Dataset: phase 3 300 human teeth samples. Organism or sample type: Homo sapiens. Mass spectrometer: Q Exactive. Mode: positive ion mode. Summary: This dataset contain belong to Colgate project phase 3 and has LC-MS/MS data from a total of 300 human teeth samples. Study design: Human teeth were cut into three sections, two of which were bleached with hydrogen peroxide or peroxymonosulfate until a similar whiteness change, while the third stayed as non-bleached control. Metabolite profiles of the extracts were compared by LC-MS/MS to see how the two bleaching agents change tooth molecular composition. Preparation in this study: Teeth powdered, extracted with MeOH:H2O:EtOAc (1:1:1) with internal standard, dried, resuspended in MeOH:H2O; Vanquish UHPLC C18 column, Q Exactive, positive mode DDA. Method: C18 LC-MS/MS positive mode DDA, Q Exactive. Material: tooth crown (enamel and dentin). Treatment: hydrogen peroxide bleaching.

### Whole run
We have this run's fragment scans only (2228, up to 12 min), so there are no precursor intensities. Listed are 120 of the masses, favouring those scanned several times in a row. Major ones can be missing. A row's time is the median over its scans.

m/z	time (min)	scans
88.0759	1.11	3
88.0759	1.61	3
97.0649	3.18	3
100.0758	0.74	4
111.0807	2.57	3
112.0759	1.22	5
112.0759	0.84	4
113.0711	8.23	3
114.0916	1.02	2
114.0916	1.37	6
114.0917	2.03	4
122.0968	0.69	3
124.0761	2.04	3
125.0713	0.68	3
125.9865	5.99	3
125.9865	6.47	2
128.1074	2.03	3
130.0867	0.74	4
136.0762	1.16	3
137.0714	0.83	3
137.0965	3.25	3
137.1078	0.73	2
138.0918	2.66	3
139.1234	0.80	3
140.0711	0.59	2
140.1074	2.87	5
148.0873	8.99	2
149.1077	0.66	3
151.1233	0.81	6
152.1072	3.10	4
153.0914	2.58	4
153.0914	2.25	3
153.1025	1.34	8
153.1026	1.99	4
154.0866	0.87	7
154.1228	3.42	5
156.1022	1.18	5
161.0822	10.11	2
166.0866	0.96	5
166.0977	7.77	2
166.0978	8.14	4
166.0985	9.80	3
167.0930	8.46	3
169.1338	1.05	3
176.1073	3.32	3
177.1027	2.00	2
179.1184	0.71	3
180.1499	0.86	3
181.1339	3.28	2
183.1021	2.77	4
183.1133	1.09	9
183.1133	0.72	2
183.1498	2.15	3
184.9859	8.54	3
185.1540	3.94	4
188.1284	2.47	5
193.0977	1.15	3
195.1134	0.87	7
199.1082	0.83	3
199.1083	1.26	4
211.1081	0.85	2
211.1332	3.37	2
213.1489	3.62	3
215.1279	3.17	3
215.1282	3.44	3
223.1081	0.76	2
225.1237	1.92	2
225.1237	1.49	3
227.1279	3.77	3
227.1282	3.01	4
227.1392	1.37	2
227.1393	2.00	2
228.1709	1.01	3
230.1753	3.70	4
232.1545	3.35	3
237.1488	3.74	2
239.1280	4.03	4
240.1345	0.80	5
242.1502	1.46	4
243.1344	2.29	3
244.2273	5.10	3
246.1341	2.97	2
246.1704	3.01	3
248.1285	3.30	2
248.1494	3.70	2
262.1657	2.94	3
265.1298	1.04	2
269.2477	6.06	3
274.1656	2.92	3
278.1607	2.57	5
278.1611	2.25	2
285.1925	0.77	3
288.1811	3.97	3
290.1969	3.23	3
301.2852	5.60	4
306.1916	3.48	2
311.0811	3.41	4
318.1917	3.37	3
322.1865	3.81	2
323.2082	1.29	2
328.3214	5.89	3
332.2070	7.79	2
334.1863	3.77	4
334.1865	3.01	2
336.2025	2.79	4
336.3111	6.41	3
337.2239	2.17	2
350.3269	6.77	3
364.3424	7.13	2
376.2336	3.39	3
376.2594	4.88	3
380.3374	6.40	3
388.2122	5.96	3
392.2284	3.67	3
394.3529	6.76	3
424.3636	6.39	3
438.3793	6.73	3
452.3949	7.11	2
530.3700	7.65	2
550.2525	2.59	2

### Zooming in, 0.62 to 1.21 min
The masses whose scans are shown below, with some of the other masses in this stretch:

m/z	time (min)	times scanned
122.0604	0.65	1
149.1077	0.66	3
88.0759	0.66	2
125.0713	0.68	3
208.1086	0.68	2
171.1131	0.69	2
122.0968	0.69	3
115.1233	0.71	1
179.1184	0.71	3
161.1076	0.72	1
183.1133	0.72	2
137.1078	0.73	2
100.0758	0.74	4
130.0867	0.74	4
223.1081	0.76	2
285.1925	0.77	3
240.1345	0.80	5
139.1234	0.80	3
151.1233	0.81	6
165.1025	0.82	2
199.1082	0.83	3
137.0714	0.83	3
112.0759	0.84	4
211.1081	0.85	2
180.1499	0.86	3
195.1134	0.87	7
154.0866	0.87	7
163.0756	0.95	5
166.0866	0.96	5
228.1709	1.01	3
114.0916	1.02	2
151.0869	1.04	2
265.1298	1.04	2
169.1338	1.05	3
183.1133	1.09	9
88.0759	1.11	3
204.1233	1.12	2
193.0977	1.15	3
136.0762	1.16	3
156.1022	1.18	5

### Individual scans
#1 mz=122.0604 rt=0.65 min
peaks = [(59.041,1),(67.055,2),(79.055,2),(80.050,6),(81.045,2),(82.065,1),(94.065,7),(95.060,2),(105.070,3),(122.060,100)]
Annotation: C7H8NO+; most likely C7H7NO as [M+H]+. No structure assigned. (p = 0.79).
Structure candidates for C7H7NO [M+H]+, most likely first:
- 2-Acetylpyridine, CC(=O)c1ccccn1 (0.14)
- 3-acetylpyridine, CC(=O)c1cccnc1 (0.07)
- Benzamide, NC(=O)c1ccccc1 (0.05)
- 5,6-dihydro-1H-cyclopenta[b]pyrrol-4-one, O=C1CCc2[nH]ccc21 (0.04)
- 4,5-dihydro-1H-cyclopenta[b]pyrrol-6-one, O=C1CCc2cc[nH]c21 (0.03)
- something else (0.67)
Fragment ions:
- m/z 67.055 C5H7+ (loss of C2HNO)
- m/z 79.055 C6H7+ (loss of HNCO)
- m/z 80.050 C5H6N+ (loss of C2H2O)
- m/z 94.065 C6H8N+ (loss of CO)
- m/z 122.060 C7H8NO+ precursor

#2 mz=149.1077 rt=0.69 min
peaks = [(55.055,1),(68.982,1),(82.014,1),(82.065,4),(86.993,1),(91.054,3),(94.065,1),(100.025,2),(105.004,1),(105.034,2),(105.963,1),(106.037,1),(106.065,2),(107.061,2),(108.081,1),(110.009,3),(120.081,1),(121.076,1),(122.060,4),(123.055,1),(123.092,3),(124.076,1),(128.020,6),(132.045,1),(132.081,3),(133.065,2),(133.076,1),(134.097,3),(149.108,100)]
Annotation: Ion formula C9H13N2+; adduct and structure open.

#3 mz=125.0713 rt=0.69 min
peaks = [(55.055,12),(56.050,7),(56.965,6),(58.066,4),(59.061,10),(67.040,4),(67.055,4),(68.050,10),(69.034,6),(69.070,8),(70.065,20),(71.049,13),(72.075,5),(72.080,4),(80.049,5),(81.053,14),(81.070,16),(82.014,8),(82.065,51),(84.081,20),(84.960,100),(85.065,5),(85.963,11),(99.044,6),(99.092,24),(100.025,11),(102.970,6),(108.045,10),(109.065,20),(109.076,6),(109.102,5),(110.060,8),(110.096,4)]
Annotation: Tentative composition C6H9N2O+. Some main peaks are unassigned, so the spectrum may be mixed.

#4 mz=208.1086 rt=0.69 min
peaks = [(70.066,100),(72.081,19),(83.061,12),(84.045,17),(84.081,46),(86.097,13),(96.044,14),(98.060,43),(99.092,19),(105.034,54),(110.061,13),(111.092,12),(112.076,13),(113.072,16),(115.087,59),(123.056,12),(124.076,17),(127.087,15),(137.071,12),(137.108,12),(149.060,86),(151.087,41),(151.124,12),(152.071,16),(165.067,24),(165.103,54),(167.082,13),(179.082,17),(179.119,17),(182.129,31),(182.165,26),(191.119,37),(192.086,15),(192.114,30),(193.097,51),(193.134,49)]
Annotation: Ion formula C10H14N3O2+; adduct and structure open. This scan alone may not settle the call. (p = 0.97).
Fragment ions:
- m/z 70.066 C4H8N+ (loss of C6H6N2O2)
- m/z 72.081 C4H10N+ (loss of C6H4N2O2)
- m/z 83.061 C4H7N2+ (loss of C6H7NO2)
- m/z 84.045 C4H6NO+ (loss of C6H8N2O)
- m/z 84.081 C5H10N+ (loss of C5H4N2O2)
- m/z 96.044 C5H6NO+ (loss of C5H8N2O)
- m/z 98.060 C5H8NO+ (loss of C5H6N2O)
- m/z 99.092 C5H11N2+ (loss of C5H3NO2)
- m/z 105.034 C7H5O+ (loss of C3H9N3O)
- m/z 110.061 C6H8NO+ (loss of C4H6N2O)
- m/z 111.092 C6H11N2+ (loss of C4H3NO2)
- m/z 112.076 C6H10NO+ (loss of C4H4N2O)
- m/z 113.072 C5H9N2O+ (loss of C5H5NO)
- m/z 115.087 C5H11N2O+ (loss of C5H3NO)
- m/z 123.056 C6H7N2O+ (loss of C4H7NO)
- m/z 124.076 C7H10NO+ (loss of C3H4N2O)
- m/z 127.087 C6H11N2O+ (loss of C4H3NO)
- m/z 137.071 C7H9N2O+ (loss of C3H5NO)
- m/z 137.108 C8H13N2+ (loss of C2HNO2)
- m/z 149.060 C9H9O2+ (loss of CH5N3)
- m/z 151.087 C8H11N2O+ (loss of C2H3NO)
- m/z 152.071 C8H10NO2+ (loss of C2H4N2)
- m/z 165.067 C8H9N2O2+ (loss of C2H5N)
- m/z 165.103 C9H13N2O+ (loss of HNCO)
- m/z 167.082 C8H11N2O2+ (loss of C2H3N)
- m/z 179.082 C9H11N2O2+ (loss of CH3N)

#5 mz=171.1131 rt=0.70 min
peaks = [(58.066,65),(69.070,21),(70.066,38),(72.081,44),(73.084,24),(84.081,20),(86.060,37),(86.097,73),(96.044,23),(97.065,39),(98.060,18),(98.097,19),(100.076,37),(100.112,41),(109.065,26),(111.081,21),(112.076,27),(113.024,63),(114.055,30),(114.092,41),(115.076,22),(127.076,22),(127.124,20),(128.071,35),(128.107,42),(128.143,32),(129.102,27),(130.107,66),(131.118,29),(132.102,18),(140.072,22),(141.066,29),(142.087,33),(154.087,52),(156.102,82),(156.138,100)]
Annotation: C8H15N2O2+; most likely C8H14N2O2 as [M+H]+. No structure assigned. (p = 0.82).
Fragment ions:
- m/z 58.066 C3H8N+ (loss of C5H7NO2)
- m/z 69.070 C5H9+ (loss of C3H6N2O2)
- m/z 70.066 C4H8N+ (loss of C4H7NO2)
- m/z 72.081 C4H10N+ (loss of C4H5NO2)
- m/z 84.081 C5H10N+ (loss of C3H5NO2)
- m/z 86.060 C4H8NO+ (loss of C4H7NO)
- m/z 86.097 C5H12N+ (loss of C3H3NO2)
- m/z 96.044 C5H6NO+ (loss of C3H9NO)
- m/z 97.065 C6H9O+ (loss of C2H6N2O)
- m/z 98.060 C5H8NO+ (loss of C3H7NO)
- m/z 98.097 C6H12N+ (loss of C2H3NO2)
- m/z 100.076 C5H10NO+ (loss of C3H5NO)
- m/z 100.112 C6H14N+ (loss of C2HNO2)
- m/z 109.065 C7H9O+ (loss of CH6N2O)
- m/z 111.081 C7H11O+ (loss of CH4N2O)
- m/z 112.076 C6H10NO+ (loss of C2H5NO)
- m/z 114.055 C5H8NO2+ (loss of C3H7N)
- m/z 114.092 C6H12NO+ (loss of C2H3NO)
- m/z 115.076 C6H11O2+ (loss of C2H4N2)
- m/z 127.076 C7H11O2+ (loss of CH4N2)
- m/z 127.124 C7H15N2+ (loss of CO2)
- m/z 128.071 C6H10NO2+ (loss of C2H5N)
- m/z 128.107 C7H14NO+ (loss of HNCO)
- m/z 129.102 C6H13N2O+ (loss of C2H2O)
- m/z 132.102 C6H14NO2+ (loss of C2HN)
- m/z 140.072 C7H10NO2+ (loss of CH5N)
- m/z 141.066 C6H9N2O2+ (loss of C2H6)
- m/z 142.087 C7H12NO2+ (loss of CH3N)
- m/z 154.087 C8H12NO2+ (loss of NH3)

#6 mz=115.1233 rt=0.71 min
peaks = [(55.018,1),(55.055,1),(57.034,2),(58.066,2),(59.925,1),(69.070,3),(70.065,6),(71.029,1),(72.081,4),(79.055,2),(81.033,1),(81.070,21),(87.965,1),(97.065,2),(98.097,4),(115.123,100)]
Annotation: C6H15N2+; most likely C6H14N2 as [M+H]+. No structure assigned.

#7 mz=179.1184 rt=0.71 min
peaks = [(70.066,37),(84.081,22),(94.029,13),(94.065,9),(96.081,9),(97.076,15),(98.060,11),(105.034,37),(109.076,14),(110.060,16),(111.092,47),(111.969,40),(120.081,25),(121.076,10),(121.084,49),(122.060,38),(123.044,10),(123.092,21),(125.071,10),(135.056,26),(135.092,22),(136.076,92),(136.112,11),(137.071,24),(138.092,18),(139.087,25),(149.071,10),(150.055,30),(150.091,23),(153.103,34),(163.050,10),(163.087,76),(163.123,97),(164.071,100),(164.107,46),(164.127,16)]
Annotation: Tentative composition C10H15N2O+. Possibly formed in the source. (p = 0.76).
Fragment ions:
- m/z 70.066 C4H8N+ (loss of C6H7NO)
- m/z 84.081 C5H10N+ (loss of C5H5NO)
- m/z 94.029 C5H4NO+ (loss of C5H11N)
- m/z 94.065 C6H8N+ (loss of C4H7NO)
- m/z 96.081 C6H10N+ (loss of C4H5NO)
- m/z 97.076 C5H9N2+ (loss of C5H6O)
- m/z 98.060 C5H8NO+ (loss of C5H7N)
- m/z 105.034 C7H5O+ (loss of C3H10N2)
- m/z 109.076 C6H9N2+ (loss of C4H6O)
- m/z 110.060 C6H8NO+ (loss of C4H7N)
- m/z 111.092 C6H11N2+ (loss of C4H4O)
- m/z 120.081 C8H10N+ (loss of C2H5NO)
- m/z 121.076 C7H9N2+ (loss of C3H6O)
- m/z 122.060 C7H8NO+ (loss of C3H7N)
- m/z 123.092 C7H11N2+ (loss of C3H4O)
- m/z 125.071 C6H9N2O+ (loss of C4H6)
- m/z 135.056 C7H7N2O+ (loss of C3H8)
- m/z 135.092 C8H11N2+ (loss of C2H4O)
- m/z 136.076 C8H10NO+ (loss of C2H5N)
- m/z 136.112 C9H14N+ (loss of HNCO)
- m/z 137.071 C7H9N2O+ (loss of C3H6)
- m/z 138.092 C8H12NO+ (loss of C2H3N)
- m/z 139.087 C7H11N2O+ (loss of C3H4)
- m/z 149.071 C8H9N2O+ (loss of C2H6)
- m/z 150.091 C9H12NO+ (loss of CH3N)
- m/z 153.103 C8H13N2O+ (loss of C2H2)
- m/z 163.087 C9H11N2O+ (loss of CH4)

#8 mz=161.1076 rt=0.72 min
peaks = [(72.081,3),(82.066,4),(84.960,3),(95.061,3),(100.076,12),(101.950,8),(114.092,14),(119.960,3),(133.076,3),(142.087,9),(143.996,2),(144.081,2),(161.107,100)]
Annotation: Tentative composition C10H13N2+. This scan alone may not settle the call.

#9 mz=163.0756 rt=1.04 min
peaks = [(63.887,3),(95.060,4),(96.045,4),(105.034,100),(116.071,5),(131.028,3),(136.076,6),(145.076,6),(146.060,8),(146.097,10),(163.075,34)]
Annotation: Ion formula C10H11O2+; adduct and structure open. Possibly formed in the source. (p = 1.00).
Fragment ions:
- m/z 105.034 C7H5O+ (loss of C3H6O)
- m/z 163.075 C10H11O2+ precursor

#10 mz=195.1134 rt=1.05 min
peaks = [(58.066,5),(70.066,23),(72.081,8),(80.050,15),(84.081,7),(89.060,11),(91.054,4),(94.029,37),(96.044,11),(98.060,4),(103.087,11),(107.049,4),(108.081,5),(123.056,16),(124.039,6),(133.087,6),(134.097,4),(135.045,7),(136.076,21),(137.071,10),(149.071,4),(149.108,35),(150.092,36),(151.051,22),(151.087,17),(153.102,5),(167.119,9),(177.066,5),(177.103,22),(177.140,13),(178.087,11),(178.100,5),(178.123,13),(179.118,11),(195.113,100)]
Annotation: Ion formula C10H15N2O2+; adduct and structure open. (p = 0.91).
Fragment ions:
- m/z 58.066 C3H8N+ (loss of C7H7NO2)
- m/z 70.066 C4H8N+ (loss of C6H7NO2)
- m/z 72.081 C4H10N+ (loss of C6H5NO2)
- m/z 80.050 C5H6N+ (loss of C5H9NO2)
- m/z 84.081 C5H10N+ (loss of C5H5NO2)
- m/z 91.054 C7H7+ (loss of C3H8N2O2)
- m/z 94.029 C5H4NO+ (loss of C5H11NO)
- m/z 96.044 C5H6NO+ (loss of C5H9NO)
- m/z 98.060 C5H8NO+ (loss of C5H7NO)
- m/z 103.087 C4H11N2O+ (loss of C6H4O)
- m/z 107.049 C7H7O+ (loss of C3H8N2O)
- m/z 108.081 C7H10N+ (loss of C3H5NO2)
- m/z 123.056 C6H7N2O+ (loss of C4H8O)
- m/z 124.039 C6H6NO2+ (loss of C4H9N)
- m/z 134.097 C9H12N+ (loss of CH3NO2)
- m/z 135.045 C8H7O2+ (loss of C2H8N2)
- m/z 136.076 C8H10NO+ (loss of C2H5NO)
- m/z 137.071 C7H9N2O+ (loss of C3H6O)
- m/z 149.071 C8H9N2O+ (loss of C2H6O)
- m/z 149.108 C9H13N2+ (loss of CH2O2)
- m/z 150.092 C9H12NO+ (loss of CH3NO)
- m/z 151.051 C7H7N2O2+ (loss of C3H8)
- m/z 151.087 C8H11N2O+ (loss of C2H4O)
- m/z 153.102 C8H13N2O+ (loss of C2H2O)
- m/z 167.119 C9H15N2O+ (loss of CO)
- m/z 177.103 C10H13N2O+ (loss of H2O)
- m/z 178.087 C10H12NO2+ (loss of NH3)
- m/z 195.113 C10H15N2O2+ precursor

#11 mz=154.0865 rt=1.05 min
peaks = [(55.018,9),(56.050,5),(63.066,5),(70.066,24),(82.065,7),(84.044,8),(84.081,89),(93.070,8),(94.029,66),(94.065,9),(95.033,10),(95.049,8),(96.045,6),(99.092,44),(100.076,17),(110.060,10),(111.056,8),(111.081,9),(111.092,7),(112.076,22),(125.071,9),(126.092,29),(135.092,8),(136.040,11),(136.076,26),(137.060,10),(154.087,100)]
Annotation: Ion formula C8H12NO2+; adduct and structure open. (p = 0.99).
Fragment ions:
- m/z 55.018 C3H3O+ (loss of C5H9NO)
- m/z 56.050 C3H6N+ (loss of C5H6O2)
- m/z 70.066 C4H8N+ (loss of C4H4O2)
- m/z 82.065 C5H8N+ (loss of C3H4O2)
- m/z 84.044 C4H6NO+ (loss of C4H6O)
- m/z 84.081 C5H10N+ (loss of C3H2O2)
- m/z 93.070 C7H9+ (loss of CH3NO2)
- m/z 94.029 C5H4NO+ (loss of C3H8O)
- m/z 94.065 C6H8N+ (loss of C2H4O2)
- m/z 95.049 C6H7O+ (loss of C2H5NO)
- m/z 96.045 C5H6NO+ (loss of C3H6O)
- m/z 100.076 C5H10NO+ (loss of C3H2O)
- m/z 110.060 C6H8NO+ (loss of C2H4O)
- m/z 111.081 C7H11O+ (loss of HNCO)
- m/z 112.076 C6H10NO+ (loss of C2H2O)
- m/z 126.092 C7H12NO+ (loss of CO)
- m/z 136.076 C8H10NO+ (loss of H2O)
- m/z 137.060 C8H9O2+ (loss of NH3)
- m/z 154.087 C8H12NO2+ precursor

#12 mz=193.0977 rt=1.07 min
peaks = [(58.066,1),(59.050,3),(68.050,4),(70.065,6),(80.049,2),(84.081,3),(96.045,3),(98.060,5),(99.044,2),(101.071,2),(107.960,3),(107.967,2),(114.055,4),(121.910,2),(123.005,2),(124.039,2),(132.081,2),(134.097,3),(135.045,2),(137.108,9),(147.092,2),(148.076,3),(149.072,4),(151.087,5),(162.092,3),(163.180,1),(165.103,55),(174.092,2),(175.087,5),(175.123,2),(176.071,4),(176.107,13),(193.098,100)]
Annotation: Tentative composition C10H13N2O2+. (p = 0.86).
Structure candidates, most likely first:
- O=C1C2CCCN2C(=O)C2=CCCN12 as [M+H]+ (in silico) (0.13)
- Pelopurin A, O=C1C2CCCN2C(=O)C2(O)CCCN12 as [M+H-H2O]+ (0.04)
- something else (0.83)
Fragment ions:
- m/z 59.050 C3H7O+ (loss of C7H6N2O)
- m/z 68.050 C4H6N+ (loss of C6H7NO2)
- m/z 70.065 C4H8N+ (loss of C6H5NO2)
- m/z 84.081 C5H10N+ (loss of C5H3NO2)
- m/z 96.045 C5H6NO+ (loss of C5H7NO)
- m/z 98.060 C5H8NO+ (loss of C5H5NO)
- m/z 114.055 C5H8NO2+ (loss of C5H5N)
- m/z 134.097 C9H12N+ (loss of CHNO2)
- m/z 135.045 C8H7O2+ (loss of C2H6N2)
- m/z 137.108 C8H13N2+ (loss of C2O2)
- m/z 148.076 C9H10NO+ (loss of CH3NO)
- m/z 149.072 C8H9N2O+ (loss of C2H4O)
- m/z 151.087 C8H11N2O+ (loss of C2H2O)
- m/z 165.103 C9H13N2O+ (loss of CO)
- m/z 175.087 C10H11N2O+ (loss of H2O)
- m/z 176.071 C10H10NO2+ (loss of NH3)
- m/z 193.098 C10H13N2O2+ precursor

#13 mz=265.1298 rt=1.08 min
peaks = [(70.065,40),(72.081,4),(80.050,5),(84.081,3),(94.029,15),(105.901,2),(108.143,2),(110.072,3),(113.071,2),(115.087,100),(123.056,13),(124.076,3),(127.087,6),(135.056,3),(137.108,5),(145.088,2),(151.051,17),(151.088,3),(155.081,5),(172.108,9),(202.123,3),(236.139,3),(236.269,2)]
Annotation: C12H17N4O3+; most likely C12H16N4O3 as [M+H]+. No structure assigned. (p = 0.96). Class: Carboxylic acids and derivatives.
Fragment ions:
- m/z 70.065 C4H8N+ (loss of C8H9N3O3)
- m/z 80.050 C5H6N+ (loss of C7H11N3O3)
- m/z 94.029 C5H4NO+ (loss of C7H13N3O2)
- m/z 115.087 C5H11N2O+ (loss of C7H6N2O2)
- m/z 123.056 C6H7N2O+ (loss of C6H10N2O2)
- m/z 127.087 C6H11N2O+ (loss of C6H6N2O2)
- m/z 137.108 C8H13N2+ (loss of C4H4N2O3)
- m/z 151.051 C7H7N2O2+ (loss of C5H10N2O)
- m/z 155.081 C7H11N2O2+ (loss of C5H6N2O)
- m/z 172.108 C7H14N3O2+ (loss of C5H3NO)

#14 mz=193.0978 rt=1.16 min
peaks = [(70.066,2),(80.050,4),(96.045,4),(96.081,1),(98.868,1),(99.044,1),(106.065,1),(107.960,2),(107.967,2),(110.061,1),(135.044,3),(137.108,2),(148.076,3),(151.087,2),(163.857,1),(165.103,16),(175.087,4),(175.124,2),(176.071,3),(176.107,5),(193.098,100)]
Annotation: Ion formula C10H13N2O2+; adduct and structure open. (p = 0.90).
Fragment ions:
- m/z 70.066 C4H8N+ (loss of C6H5NO2)
- m/z 80.050 C5H6N+ (loss of C5H7NO2)
- m/z 96.045 C5H6NO+ (loss of C5H7NO)
- m/z 96.081 C6H10N+ (loss of C4H3NO2)
- m/z 99.044 C5H7O2+ (loss of C5H6N2)
- m/z 106.065 C7H8N+ (loss of C3H5NO2)
- m/z 110.061 C6H8NO+ (loss of C4H5NO)
- m/z 135.044 C8H7O2+ (loss of C2H6N2)
- m/z 137.108 C8H13N2+ (loss of C2O2)
- m/z 148.076 C9H10NO+ (loss of CH3NO)
- m/z 151.087 C8H11N2O+ (loss of C2H2O)
- m/z 165.103 C9H13N2O+ (loss of CO)
- m/z 175.087 C10H11N2O+ (loss of H2O)
- m/z 176.071 C10H10NO2+ (loss of NH3)
- m/z 193.098 C10H13N2O2+ precursor

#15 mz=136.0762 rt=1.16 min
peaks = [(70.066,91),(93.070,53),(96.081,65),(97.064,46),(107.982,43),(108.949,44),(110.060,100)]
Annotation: Ion formula C8H10NO+; adduct and structure open. (p = 0.95).
Fragment ions:
- m/z 70.066 C4H8N+ (loss of C4H2O)
- m/z 93.070 C7H9+ (loss of HNCO)
- m/z 97.064 C6H9O+ (loss of C2HN)
- m/z 110.060 C6H8NO+ (loss of C2H2)

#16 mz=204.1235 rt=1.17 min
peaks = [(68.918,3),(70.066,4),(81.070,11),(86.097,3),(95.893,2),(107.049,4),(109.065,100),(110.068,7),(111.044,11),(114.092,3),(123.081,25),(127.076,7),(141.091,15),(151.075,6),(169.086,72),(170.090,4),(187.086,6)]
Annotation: Ion formula C9H18NO4+; adduct and structure open. (p = 1.00). Class: Lactones.
Fragment ions:
- m/z 81.070 C6H9+ (loss of C3H9NO4)
- m/z 107.049 C7H7O+
- m/z 109.065 C7H9O+
- m/z 111.044 C6H7O2+
- m/z 123.081 C8H11O+
- m/z 127.076 C7H11O2+ (loss of C2H7NO2)
- m/z 141.091 C8H13O2+ (loss of CH5NO2)
- m/z 151.075 C9H11O2+ (loss of 2 H2O + NH3)
- m/z 169.086 C9H13O3+ (loss of H2O + NH3)

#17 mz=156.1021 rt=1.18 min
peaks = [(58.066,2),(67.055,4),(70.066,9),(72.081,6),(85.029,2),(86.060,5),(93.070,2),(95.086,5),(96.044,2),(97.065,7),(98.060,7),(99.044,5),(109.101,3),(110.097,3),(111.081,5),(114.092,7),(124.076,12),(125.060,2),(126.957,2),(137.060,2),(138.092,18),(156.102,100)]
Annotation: Ion formula C8H14NO2+; adduct and structure open. (p = 1.00).
Fragment ions:
- m/z 58.066 C3H8N+ (loss of C5H6O2)
- m/z 67.055 C5H7+ (loss of C3H7NO2)
- m/z 70.066 C4H8N+ (loss of C4H6O2)
- m/z 72.081 C4H10N+ (loss of C4H4O2)
- m/z 85.029 C4H5O2+ (loss of C4H9N)
- m/z 86.060 C4H8NO+ (loss of C4H6O)
- m/z 93.070 C7H9+ (loss of CH5NO2)
- m/z 95.086 C7H11+ (loss of CH3NO2)
- m/z 96.044 C5H6NO+ (loss of C3H8O)
- m/z 97.065 C6H9O+ (loss of C2H5NO)
- m/z 98.060 C5H8NO+ (loss of C3H6O)
- m/z 99.044 C5H7O2+ (loss of C3H7N)
- m/z 110.097 C7H12N+ (loss of CH2O2)
- m/z 111.081 C7H11O+ (loss of CH3NO)
- m/z 114.092 C6H12NO+ (loss of C2H2O)
- m/z 124.076 C7H10NO+ (loss of CH4O)
- m/z 125.060 C7H9O2+ (loss of CH5N)
- m/z 138.092 C8H12NO+ (loss of H2O)
- m/z 156.102 C8H14NO2+ precursor

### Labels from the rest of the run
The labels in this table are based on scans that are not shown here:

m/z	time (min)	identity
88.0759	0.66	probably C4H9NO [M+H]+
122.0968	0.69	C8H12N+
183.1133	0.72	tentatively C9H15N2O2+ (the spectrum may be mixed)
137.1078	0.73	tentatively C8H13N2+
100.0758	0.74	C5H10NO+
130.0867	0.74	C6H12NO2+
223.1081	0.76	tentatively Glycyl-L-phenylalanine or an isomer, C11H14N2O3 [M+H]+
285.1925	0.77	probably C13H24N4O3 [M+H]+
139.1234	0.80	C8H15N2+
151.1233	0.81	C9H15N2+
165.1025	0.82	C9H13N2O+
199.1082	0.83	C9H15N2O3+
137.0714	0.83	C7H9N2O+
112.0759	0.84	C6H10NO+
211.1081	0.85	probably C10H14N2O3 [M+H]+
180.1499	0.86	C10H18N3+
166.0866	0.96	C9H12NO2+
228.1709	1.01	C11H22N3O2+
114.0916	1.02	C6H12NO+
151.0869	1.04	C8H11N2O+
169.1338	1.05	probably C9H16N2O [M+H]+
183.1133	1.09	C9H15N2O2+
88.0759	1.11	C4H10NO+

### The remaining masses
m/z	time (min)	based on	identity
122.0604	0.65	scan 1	probably C7H7NO [M+H]+
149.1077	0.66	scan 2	probably C9H13N2+
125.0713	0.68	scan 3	tentatively C6H9N2O+ (the spectrum may be mixed)
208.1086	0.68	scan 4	probably C10H14N3O2+
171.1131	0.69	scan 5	probably C8H14N2O2 [M+H]+
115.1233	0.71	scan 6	probably C6H14N2 [M+H]+
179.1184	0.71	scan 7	tentatively C10H15N2O+
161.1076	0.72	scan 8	tentatively C10H13N2+
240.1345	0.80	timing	probably [M+NH4]+ of the molecule that gives 223.1081 (tentatively Glycyl-L-phenylalanine or an isomer)
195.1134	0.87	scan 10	C10H15N2O2+
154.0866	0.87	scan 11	C8H12NO2+
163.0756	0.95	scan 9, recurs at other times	C10H11O2+ (perhaps background, or a peak's tail)
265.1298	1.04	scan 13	probably C12H16N4O3 [M+H]+
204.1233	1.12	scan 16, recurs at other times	C9H18NO4+ (perhaps background, or a peak's tail)
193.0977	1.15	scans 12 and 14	tentatively C10H13N2O2+
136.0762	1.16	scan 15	C8H10NO+
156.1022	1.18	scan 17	C8H14NO2+

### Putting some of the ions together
- At 0.76 min, 2 masses probably come from one molecule, tentatively Glycyl-L-phenylalanine or an isomer (C11H14N2O3): 223.1081 [M+H]+ and 240.1345 [M+NH4]+.